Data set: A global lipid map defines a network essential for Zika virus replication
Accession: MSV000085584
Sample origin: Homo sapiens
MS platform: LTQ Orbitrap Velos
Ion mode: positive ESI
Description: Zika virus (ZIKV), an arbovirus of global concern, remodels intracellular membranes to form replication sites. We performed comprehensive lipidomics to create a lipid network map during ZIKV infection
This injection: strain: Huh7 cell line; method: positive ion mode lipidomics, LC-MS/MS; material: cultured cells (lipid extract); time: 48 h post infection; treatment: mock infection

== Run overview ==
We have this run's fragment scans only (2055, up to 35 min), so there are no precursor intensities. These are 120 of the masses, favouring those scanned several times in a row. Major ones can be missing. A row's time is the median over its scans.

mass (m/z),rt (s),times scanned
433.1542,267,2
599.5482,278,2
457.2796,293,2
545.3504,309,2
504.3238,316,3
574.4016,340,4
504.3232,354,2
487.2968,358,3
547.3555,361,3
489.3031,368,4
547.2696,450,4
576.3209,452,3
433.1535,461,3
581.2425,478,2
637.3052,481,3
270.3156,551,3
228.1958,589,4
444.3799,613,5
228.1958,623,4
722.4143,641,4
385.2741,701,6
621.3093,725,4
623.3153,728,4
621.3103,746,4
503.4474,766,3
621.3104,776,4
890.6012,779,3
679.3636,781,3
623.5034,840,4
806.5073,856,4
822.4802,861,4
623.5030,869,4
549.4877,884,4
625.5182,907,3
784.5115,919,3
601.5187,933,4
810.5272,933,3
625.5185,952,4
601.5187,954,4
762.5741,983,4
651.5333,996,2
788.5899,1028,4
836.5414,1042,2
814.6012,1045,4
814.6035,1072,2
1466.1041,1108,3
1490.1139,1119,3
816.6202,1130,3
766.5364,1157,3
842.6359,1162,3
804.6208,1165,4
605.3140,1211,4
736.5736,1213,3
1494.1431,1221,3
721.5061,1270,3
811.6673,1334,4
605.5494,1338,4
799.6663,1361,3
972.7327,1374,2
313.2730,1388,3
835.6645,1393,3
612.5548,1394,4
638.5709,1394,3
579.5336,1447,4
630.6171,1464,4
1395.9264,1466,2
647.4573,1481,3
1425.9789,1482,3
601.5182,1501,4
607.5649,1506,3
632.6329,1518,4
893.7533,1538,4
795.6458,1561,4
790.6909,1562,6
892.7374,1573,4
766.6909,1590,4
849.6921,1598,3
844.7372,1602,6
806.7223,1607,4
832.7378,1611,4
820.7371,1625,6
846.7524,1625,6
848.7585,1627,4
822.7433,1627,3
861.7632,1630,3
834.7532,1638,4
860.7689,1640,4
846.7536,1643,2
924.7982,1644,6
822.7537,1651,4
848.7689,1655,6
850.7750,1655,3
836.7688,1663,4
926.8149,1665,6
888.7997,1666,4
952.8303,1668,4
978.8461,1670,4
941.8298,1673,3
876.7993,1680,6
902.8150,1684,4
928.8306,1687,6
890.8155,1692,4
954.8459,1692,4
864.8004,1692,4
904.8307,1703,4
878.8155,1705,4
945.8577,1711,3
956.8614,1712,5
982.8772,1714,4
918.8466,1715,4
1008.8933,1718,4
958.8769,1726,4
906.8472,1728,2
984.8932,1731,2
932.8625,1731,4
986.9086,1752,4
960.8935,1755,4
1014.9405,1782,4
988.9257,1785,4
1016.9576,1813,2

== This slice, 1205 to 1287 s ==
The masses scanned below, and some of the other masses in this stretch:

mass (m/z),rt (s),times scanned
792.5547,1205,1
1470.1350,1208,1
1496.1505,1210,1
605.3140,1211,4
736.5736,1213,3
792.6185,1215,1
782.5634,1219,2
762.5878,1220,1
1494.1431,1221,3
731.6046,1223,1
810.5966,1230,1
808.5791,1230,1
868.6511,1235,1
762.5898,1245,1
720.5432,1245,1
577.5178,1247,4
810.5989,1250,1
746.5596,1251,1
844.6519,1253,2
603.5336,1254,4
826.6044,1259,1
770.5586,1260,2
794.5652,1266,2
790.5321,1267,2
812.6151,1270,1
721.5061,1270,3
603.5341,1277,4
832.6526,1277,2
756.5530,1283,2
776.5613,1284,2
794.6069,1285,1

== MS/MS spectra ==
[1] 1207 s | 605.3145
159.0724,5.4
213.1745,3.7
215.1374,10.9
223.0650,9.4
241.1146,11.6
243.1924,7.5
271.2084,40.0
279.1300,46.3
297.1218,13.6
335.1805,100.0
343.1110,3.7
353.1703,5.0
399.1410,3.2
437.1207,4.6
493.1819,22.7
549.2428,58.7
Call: Ion formula C33H51O6P2+; adduct and structure open. A better scan would help confirm this. Much of the strong signal is not assigned to this ion.

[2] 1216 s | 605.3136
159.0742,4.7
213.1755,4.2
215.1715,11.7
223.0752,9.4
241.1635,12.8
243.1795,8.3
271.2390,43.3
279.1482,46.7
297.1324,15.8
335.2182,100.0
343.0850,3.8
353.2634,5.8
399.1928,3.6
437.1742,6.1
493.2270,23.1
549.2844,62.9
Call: Ion formula C33H51O6P2+; adduct and structure open. A better scan would help confirm this. Much of the strong signal is not assigned to this ion.

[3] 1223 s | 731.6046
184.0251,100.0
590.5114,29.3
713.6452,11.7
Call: Ion formula probably C41H84N2O6P+.

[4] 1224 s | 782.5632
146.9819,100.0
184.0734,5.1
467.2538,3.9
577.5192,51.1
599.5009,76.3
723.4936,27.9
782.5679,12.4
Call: Lipid PC 34:1 (C42H82NO8P, [M+Na]+); chains and positions are not fixed.
Peaks: 782.5679: C42H82NNaO8P+ precursor; 723.4936: C39H73NaO8P+; 146.9819: C2H5NaO4P+

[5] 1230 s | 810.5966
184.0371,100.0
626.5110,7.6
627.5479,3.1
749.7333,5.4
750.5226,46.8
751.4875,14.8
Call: Probably PC 38:4, C46H84NO8P, as [M+H]+. A better scan would help confirm this.
Peaks: 750.5226: C43H75O8P+•; 626.5110: C33H73NO7P+; 184.0371: C4H11NO5P+

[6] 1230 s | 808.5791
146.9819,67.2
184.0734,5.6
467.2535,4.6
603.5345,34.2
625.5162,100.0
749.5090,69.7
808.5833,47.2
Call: Ion formula probably C44H84NNaO8P+.
Peaks: 808.5833: C44H84NNaO8P+ precursor; 749.5090: C41H75NaO8P+; 467.2535: C23H41NaO6P+; 146.9819: C2H5NaO4P+

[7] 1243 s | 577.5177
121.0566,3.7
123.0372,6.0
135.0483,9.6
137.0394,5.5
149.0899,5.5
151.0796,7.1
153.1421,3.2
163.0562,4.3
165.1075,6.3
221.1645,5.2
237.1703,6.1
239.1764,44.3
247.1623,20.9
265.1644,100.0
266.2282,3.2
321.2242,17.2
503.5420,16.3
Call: Ion formula C37H69O4+; adduct and structure open. A better scan would help confirm this.

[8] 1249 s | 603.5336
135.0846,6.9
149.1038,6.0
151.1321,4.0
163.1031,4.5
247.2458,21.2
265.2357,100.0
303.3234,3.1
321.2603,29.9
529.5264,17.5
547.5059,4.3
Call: Ion formula C39H71O4+; adduct and structure open. A better scan would help confirm this.

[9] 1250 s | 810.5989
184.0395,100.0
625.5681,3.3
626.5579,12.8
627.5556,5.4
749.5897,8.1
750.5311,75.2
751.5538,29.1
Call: Probably PC 38:4, C46H84NO8P, as [M+H]+.
Peaks: 751.5538: C43H78NO7P+•; 184.0395: C11H6NO2+

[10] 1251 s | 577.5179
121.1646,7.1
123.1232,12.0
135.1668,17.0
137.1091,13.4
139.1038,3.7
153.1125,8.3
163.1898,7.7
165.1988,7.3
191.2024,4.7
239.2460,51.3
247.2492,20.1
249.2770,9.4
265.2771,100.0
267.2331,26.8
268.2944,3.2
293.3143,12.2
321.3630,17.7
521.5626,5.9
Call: Ion formula C37H69O4+; adduct and structure open. A better scan would help confirm this.

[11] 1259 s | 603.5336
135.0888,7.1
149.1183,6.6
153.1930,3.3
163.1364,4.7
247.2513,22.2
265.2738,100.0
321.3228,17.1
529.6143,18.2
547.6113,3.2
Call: Ion formula C39H71O4+; adduct and structure open. A better scan would help confirm this. Much of the strong signal is not assigned to this ion.

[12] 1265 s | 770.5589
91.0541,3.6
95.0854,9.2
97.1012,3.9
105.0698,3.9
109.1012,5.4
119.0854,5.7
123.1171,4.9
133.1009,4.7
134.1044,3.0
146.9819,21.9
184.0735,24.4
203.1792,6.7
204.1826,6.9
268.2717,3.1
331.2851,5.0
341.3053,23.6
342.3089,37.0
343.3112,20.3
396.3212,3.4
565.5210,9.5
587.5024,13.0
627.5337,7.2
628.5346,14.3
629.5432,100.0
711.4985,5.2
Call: Losses from the precursor: C2H8NO4P to 629.5432. Fragments with one fitting formula: 119.0854 C9H11+, 109.1012 C8H13+, 95.0854 C7H11+.

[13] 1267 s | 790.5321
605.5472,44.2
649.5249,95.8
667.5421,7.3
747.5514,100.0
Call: Ion formula probably C43H78NNaO8P+. A better scan would help confirm this.

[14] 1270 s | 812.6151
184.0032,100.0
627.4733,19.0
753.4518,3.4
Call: Probably PC 38:3, C46H86NO8P, as [M+H]+.
Peaks: 627.4733: C36H68O6P+

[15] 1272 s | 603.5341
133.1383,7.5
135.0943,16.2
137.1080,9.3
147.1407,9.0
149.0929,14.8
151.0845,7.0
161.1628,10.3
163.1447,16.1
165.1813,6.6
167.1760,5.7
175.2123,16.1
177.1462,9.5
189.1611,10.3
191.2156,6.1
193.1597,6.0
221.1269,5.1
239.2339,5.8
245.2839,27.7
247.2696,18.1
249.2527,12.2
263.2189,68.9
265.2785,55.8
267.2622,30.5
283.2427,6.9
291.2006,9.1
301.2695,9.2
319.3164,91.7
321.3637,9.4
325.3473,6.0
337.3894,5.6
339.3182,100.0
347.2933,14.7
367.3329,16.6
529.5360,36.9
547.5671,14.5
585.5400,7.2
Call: Ion formula probably C39H71O4+.

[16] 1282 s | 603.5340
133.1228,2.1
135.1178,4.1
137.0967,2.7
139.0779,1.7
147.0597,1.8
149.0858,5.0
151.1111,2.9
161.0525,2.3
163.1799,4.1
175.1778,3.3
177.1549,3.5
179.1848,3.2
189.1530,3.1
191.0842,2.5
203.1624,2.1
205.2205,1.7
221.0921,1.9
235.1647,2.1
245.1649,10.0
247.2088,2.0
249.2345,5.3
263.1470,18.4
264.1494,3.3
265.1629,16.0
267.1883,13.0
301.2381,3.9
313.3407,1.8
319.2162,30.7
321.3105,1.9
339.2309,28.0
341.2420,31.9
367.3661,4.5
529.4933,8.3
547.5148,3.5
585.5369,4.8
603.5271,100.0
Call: Fragments with one fitting formula: 137.0967 C9H13O+, 133.1228 C7H17O2+.

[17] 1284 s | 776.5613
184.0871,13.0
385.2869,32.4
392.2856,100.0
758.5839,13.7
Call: Ion formula probably C45H79NO7P+.
Peaks: 385.2869: C22H42O3P+

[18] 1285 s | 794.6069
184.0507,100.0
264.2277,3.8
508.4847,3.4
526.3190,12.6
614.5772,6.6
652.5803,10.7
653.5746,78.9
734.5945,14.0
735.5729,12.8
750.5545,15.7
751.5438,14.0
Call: Ion formula probably C46H85NO7P+.

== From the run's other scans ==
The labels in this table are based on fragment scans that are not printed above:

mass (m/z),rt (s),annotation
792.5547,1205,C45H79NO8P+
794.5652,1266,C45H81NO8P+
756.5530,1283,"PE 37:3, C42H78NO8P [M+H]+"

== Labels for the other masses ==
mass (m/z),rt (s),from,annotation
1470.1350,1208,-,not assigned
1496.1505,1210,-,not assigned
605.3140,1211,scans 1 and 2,probably C33H51O6P2+ (the spectrum may be mixed)
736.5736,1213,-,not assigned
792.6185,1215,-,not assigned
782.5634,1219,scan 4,"PC 34:1, C42H82NO8P [M+Na]+"
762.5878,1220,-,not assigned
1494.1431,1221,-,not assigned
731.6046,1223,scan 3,tentatively C41H84N2O6P+
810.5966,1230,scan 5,"likely PC 38:4, C46H84NO8P [M+H]+"
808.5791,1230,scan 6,tentatively C44H84NNaO8P+
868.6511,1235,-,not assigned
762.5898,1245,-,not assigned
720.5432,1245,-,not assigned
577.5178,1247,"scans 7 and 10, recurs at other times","probably C37H69O4+ (perhaps background, or a peak's tail)"
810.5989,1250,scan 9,"likely PC 38:4, C46H84NO8P [M+H]+"
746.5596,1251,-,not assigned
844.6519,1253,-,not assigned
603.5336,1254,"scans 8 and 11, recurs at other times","probably C39H71O4+ (perhaps background, or a peak's tail)"
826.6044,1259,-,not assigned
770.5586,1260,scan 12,not assigned
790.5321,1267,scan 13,tentatively C43H78NNaO8P+
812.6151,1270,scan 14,"likely PC 38:3, C46H86NO8P [M+H]+"
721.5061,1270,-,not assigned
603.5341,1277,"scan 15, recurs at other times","tentatively C39H71O4+ (perhaps background, or a peak's tail)"
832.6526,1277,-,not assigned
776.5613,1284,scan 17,tentatively C45H79NO7P+
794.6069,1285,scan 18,tentatively C46H85NO7P+